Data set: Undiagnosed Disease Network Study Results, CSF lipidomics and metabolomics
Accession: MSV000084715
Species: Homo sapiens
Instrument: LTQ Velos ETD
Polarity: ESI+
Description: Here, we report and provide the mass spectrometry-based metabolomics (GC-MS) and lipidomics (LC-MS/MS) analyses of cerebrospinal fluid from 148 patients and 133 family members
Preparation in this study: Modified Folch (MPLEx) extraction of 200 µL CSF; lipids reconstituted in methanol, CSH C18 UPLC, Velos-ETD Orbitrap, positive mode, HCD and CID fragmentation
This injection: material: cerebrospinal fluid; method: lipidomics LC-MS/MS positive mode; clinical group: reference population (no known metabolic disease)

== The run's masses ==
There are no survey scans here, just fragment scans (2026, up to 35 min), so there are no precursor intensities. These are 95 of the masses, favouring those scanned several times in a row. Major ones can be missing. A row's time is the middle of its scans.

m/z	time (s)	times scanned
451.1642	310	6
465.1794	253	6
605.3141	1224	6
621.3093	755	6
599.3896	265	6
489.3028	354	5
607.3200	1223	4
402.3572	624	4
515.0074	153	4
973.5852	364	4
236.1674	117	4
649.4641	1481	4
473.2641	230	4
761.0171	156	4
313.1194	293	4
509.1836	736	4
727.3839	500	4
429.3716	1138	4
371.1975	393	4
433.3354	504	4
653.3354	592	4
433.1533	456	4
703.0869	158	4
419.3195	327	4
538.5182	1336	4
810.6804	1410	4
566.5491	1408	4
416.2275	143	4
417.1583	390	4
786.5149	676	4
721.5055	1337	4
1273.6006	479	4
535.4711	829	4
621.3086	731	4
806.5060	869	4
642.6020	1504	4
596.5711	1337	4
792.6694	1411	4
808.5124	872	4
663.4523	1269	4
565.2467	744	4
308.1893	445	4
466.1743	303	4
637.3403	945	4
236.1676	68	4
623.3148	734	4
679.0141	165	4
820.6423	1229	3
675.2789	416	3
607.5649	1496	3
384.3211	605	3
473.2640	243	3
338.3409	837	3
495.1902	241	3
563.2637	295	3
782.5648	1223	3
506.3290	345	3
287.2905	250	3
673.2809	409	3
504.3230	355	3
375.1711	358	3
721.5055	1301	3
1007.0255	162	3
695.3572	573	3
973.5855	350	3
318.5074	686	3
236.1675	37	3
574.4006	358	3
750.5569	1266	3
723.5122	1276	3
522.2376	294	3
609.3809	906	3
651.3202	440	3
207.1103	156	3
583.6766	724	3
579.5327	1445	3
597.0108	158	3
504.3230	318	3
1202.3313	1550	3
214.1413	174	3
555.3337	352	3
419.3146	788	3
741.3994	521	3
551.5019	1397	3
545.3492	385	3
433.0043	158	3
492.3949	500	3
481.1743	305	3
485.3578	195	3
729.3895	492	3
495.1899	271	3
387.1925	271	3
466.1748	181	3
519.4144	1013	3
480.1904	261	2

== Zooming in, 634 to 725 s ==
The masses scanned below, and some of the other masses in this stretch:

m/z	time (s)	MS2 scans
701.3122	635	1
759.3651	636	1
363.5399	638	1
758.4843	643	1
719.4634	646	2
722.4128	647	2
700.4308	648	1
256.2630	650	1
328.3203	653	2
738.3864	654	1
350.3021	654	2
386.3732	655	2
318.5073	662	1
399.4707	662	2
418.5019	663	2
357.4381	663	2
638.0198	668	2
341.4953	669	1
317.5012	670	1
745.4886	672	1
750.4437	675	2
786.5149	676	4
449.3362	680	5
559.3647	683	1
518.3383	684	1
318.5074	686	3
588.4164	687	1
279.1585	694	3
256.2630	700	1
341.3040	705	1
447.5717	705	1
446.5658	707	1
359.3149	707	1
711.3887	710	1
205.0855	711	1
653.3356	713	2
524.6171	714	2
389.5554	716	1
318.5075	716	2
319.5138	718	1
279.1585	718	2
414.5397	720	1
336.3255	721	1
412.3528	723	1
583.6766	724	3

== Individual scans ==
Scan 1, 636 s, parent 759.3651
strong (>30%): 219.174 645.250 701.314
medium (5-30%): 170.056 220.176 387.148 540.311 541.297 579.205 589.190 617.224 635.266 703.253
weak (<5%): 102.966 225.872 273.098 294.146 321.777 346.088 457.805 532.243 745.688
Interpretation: Formula: undetermined. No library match.

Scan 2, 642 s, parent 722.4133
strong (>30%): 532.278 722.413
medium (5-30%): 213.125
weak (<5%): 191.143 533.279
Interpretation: [M+Na]+ of C42H57N3O6; best candidate, uncertain: Antioxidant TH-1790, Cc1cc(C(C)(C)C)c(O)c(C)c1Cn1c(=O)n(Cc2c(C)cc(C(C)(C)C)c(O)c2C)c(=O)n(Cc2c(C)cc(C(C)(C)C)c(O)c2C)c1=O. Class: Benzene and substituted derivatives.
Peak formulas, by exact mass:
191.143 = C13H19O+
722.413 = precursor
Candidates for C42H57N3O6 [M+Na]+, with the chance of each:
Antioxidant TH-1790, Cc1cc(C(C)(C)C)c(O)c(C)c1Cn1c(=O)n(Cc2c(C)cc(C(C)(C)C)c(O)c2C)c(=O)n(Cc2c(C)cc(C(C)(C)C)c(O)c2C)c1=O 57%
CCc1cc(Cn2c(=O)n(Cc3cc(CC)c(O)c(C(C)(C)C)c3)c(=O)n(Cc3cc(CC)c(O)c(C(C)(C)C)c3)c2=O)cc(C(C)(C)C)c1O 4%
CC(C)c1cc(Cn2c(=O)n(Cc3cc(C(C)C)c(O)c(C(C)C)c3)c(=O)n(Cc3cc(C(C)C)c(O)c(C(C)C)c3)c2=O)cc(C(C)C)c1O 4%
other 35%

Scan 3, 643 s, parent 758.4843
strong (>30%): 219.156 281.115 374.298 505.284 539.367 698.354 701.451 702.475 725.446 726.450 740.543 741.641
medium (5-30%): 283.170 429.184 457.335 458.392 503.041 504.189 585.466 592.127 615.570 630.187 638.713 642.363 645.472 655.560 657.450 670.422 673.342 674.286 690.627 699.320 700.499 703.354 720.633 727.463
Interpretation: Best ion formula, uncertain: C44H64N5O6+. This ion alone may not settle the call.
Peak formulas, by exact mass:
283.170 = C19H23O2+
429.184 = C26H25N2O4+
504.189 = C26H26N5O6+
505.284 = C29H37N4O4+
642.363 = C37H48N5O5+ (loss of C7H16O)
645.472 = C40H61N4O3+ (loss of C4H3NO3)
670.422 = C41H56N3O5+ (loss of C3H8N2O)
701.451 = C43H61N2O6+ (loss of CH3N3)

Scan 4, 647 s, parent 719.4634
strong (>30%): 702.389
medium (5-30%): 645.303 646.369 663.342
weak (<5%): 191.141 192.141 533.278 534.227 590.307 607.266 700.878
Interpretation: Best ion formula, uncertain: C42H61N4O6+. The selected precursor is its M+2 isotope peak.

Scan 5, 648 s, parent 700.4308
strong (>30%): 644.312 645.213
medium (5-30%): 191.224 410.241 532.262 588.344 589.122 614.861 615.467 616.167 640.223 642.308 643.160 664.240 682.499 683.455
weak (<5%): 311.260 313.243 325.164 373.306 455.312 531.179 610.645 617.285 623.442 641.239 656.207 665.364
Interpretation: Elutes with scan 2, and the two masses fit one molecule, C42H57N3O6, as [M+Na]+ there and [M+H]+ here. The ion is then C42H58N3O6+.

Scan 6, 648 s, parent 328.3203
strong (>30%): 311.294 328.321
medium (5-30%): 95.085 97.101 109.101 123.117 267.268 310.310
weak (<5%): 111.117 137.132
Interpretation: [M+H]+ of C20H41NO2; probably NAE 18:0, CCCCCCCCCCCCCCCCCC(=O)NCCO or a near isomer.
Peak formulas, by exact mass:
95.085 = C7H11+
97.101 = C7H13+
109.101 = C8H13+
123.117 = C9H15+
267.268 = C18H35O+ (loss of C2H7NO)
310.310 = C20H40NO+ (loss of H2O)
311.294 = C20H39O2+ (loss of NH3)
328.321 = precursor

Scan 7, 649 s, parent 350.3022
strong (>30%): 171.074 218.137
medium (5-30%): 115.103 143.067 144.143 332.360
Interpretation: Appears at about the same time as scan 6, and the two masses fit one molecule, C20H41NO2, as [M+H]+ there and [M+Na]+ here. So this ion is probably C20H41NNaO2+.

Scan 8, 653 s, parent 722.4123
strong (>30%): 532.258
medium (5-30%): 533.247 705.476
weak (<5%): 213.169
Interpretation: [M+Na]+ of C42H57N3O6; best candidate, uncertain: Antioxidant TH-1790, Cc1cc(C(C)(C)C)c(O)c(C)c1Cn1c(=O)n(Cc2c(C)cc(C(C)(C)C)c(O)c2C)c(=O)n(Cc2c(C)cc(C(C)(C)C)c(O)c2C)c1=O. A better scan would help confirm this.
Peak formulas, by exact mass:
532.258 = C32H35N3NaO3+ (loss of C10H22O3)
533.247 = C32H34N2NaO4+ (loss of C10H23NO2)
Candidates for C42H57N3O6 [M+Na]+, with the chance of each:
Antioxidant TH-1790, Cc1cc(C(C)(C)C)c(O)c(C)c1Cn1c(=O)n(Cc2c(C)cc(C(C)(C)C)c(O)c2C)c(=O)n(Cc2c(C)cc(C(C)(C)C)c(O)c2C)c1=O 52%
CCc1cc(Cn2c(=O)n(Cc3cc(CC)c(O)c(C(C)(C)C)c3)c(=O)n(Cc3cc(CC)c(O)c(C(C)(C)C)c3)c2=O)cc(C(C)(C)C)c1O 3%
CC(C)c1cc(Cn2c(=O)n(Cc3cc(C(C)C)c(O)c(C(C)C)c3)c(=O)n(Cc3cc(C(C)C)c(O)c(C(C)C)c3)c2=O)cc(C(C)C)c1O 3%
other 42%

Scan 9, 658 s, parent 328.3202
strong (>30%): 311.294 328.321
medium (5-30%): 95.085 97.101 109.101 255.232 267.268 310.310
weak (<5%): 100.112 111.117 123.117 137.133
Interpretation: [M+H]+ of C20H41NO2; probably NAE 18:0, CCCCCCCCCCCCCCCCCC(=O)NCCO or a near isomer. Class: Organonitrogen compounds.
Peak formulas, by exact mass:
95.085 = C7H11+
97.101 = C7H13+
100.112 = C6H14N+
109.101 = C8H13+
123.117 = C9H15+
255.232 = C16H31O2+ (loss of C4H11N)
267.268 = C18H35O+ (loss of C2H7NO)
310.310 = C20H40NO+ (loss of H2O)
311.294 = C20H39O2+ (loss of NH3)
328.321 = precursor

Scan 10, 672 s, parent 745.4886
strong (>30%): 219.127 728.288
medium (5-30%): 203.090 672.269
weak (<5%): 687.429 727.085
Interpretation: Tentatively CC(C)(C)c1cc(O)ccc1Cn1c(=O)n(Cc2cc(C(C)(C)C)c(O)c(C(C)(C)C)c2)c(=O)n(Cc2cc(C(C)(C)C)c(O)c(C(C)(C)C)c2)c1=O or a related isomer (C44H61N3O6, [M+NH4]+). This ion alone may not settle the call.

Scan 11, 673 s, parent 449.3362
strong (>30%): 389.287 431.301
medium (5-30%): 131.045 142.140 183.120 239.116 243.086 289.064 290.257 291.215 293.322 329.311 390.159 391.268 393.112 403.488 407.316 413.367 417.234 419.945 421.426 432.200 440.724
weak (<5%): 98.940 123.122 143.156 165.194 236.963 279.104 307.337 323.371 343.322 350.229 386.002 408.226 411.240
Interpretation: Best ion formula, uncertain: C26H45N2O4+. A better scan would help confirm this.

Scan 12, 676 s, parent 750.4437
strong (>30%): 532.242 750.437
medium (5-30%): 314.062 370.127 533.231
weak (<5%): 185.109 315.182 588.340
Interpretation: Elutes with scan 10, and the two masses fit one molecule, C44H61N3O6, as [M+NH4]+ there and [M+Na]+ here. From this scan alone: Formula candidates: C40H64NO12+ 0.19. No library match.

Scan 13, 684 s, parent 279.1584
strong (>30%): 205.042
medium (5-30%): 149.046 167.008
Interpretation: Composition C16H23O4+; not identified further. A better scan would help confirm this. Some main peaks are unassigned, so the spectrum may be mixed.

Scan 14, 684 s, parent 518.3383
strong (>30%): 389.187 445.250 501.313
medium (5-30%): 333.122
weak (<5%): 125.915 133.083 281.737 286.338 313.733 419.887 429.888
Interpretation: Best ion formula, uncertain: C30H49NO4P+. This ion alone may not settle the call.
Peak formulas, by exact mass:
333.122 = C18H22O4P+ (loss of C12H27N)
389.187 = C22H30O4P+ (loss of C8H19N)
445.250 = C26H38O4P+ (loss of C4H11N)
501.313 = C30H46O4P+ (loss of NH3)

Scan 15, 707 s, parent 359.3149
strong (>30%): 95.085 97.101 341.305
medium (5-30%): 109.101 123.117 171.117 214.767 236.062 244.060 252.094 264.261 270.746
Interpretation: Likely the lipid MG 18:0 (C21H42O4, [M+H]+).
Peak formulas, by exact mass:
95.085 = C7H11+
97.101 = C7H13+
109.101 = C8H13+
123.117 = C9H15+
341.305 = C21H41O3+ (loss of H2O)

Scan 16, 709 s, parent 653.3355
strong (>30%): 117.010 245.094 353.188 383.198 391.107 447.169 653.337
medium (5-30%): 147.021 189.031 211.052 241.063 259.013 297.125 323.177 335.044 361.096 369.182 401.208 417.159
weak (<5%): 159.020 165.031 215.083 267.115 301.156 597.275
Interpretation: Best ion formula, uncertain: C34H55O8P2+.
Peak formulas, by exact mass:
147.021 = C5H8O3P+
189.031 = C7H10O4P+
211.052 = C10H12O3P+
241.063 = C11H14O4P+
245.094 = C11H18O4P+
259.013 = C6H13O7P2+
361.096 = C15H23O6P2+
369.182 = C19H30O5P+
383.198 = C20H32O5P+
391.107 = C16H25O7P2+
447.169 = C20H33O7P2+
653.337 = precursor

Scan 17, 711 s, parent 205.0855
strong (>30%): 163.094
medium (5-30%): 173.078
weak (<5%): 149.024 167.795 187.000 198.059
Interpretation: Best ion formula, uncertain: C12H13O3+. A better scan would help confirm this. Some main peaks are unassigned, so the spectrum may be mixed.

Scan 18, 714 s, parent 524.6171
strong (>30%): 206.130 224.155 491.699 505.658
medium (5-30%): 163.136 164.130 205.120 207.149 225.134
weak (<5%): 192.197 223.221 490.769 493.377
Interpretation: Likely inorganic or metal-containing ion. A better scan would help confirm this.

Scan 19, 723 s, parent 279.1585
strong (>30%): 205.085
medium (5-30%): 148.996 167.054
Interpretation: Best ion formula, uncertain: C16H23O4+.
Peak formulas, by exact mass:
205.085 = C12H13O3+ (loss of C4H10O)

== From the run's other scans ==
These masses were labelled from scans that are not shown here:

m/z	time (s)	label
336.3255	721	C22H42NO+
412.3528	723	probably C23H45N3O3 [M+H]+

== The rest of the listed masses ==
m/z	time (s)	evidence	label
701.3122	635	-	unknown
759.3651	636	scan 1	unknown
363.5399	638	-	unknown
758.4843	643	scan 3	tentatively C44H64N5O6+
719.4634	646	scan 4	perhaps an isotope peak of C42H61N4O6+
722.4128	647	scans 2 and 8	tentatively Antioxidant TH-1790, C42H57N3O6 [M+Na]+, usually a lab contaminant
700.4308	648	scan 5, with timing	probably [M+H]+ of the molecule that gives 722.4128 (tentatively Antioxidant TH-1790), usually a lab contaminant
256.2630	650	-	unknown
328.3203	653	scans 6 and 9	likely NAE 18:0 or an isomer, C20H41NO2 [M+H]+
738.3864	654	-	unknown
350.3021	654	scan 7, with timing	probably [M+Na]+ of the molecule that gives 328.3203 (likely NAE 18:0 or an isomer)
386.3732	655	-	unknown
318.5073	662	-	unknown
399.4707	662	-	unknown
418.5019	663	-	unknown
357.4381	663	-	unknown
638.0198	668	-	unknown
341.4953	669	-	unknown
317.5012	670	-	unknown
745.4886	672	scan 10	tentatively CC(C)(C)c1cc(O)ccc1Cn1c(=O)n(Cc2cc(C(C)(C)C)c(O)c(C(C)(C)C)c2)c(=O)n(Cc2cc(C(C)(C)C)c(O)c(C(C)(C)C)c2)c1=O or an isomer, C44H61N3O6 [M+NH4]+, usually a lab contaminant
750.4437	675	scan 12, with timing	probably [M+Na]+ of the molecule that gives 745.4886 (C44H61N3O6), usually a lab contaminant
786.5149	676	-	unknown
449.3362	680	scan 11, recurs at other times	tentatively C26H45N2O4+ (perhaps background, or a peak's tail)
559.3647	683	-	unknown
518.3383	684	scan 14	tentatively C30H49NO4P+
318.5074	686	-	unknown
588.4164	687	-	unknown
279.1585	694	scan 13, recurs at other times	probably C16H23O4+ (the spectrum may be mixed) (perhaps background, or a peak's tail)
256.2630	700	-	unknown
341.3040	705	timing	probably [M+H-H2O]+ of the molecule that gives 359.3149 (likely MG 18:0)
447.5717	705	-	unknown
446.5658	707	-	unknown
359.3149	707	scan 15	likely MG 18:0, C21H42O4 [M+H]+
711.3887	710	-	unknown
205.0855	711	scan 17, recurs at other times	tentatively C12H13O3+ (the spectrum may be mixed) (perhaps background, or a peak's tail)
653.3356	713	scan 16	tentatively C34H55O8P2+
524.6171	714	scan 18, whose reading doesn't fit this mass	unknown
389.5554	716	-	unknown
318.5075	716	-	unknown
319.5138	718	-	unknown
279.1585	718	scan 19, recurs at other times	tentatively C16H23O4+ (perhaps background, or a peak's tail)
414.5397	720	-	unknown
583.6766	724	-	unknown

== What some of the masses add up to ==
- At 647 s, 2 masses probably come from one molecule, tentatively Antioxidant TH-1790 (C42H57N3O6), usually a lab contaminant: 722.4128 [M+Na]+ and 700.4308 [M+H]+.
- At 653 s, 2 masses probably come from one molecule, likely NAE 18:0 or an isomer (C20H41NO2): 328.3203 [M+H]+ and 350.3021 [M+Na]+.
- At 672 s, 2 masses probably come from one molecule, tentatively CC(C)(C)c1cc(O)ccc1Cn1c(=O)n(Cc2cc(C(C)(C)C)c(O)c(C(C)(C)C)c2)c(=O)n(Cc2cc(C(C)(C)C)c(O)c(C(C)(C)C)c2)c1=O or an isomer (C44H61N3O6), usually a lab contaminant: 745.4886 [M+NH4]+ and 750.4437 [M+Na]+.
- At 707 s, 2 masses probably come from one molecule, likely MG 18:0 (C21H42O4): 359.3149 [M+H]+ and 341.3040 [M+H-H2O]+.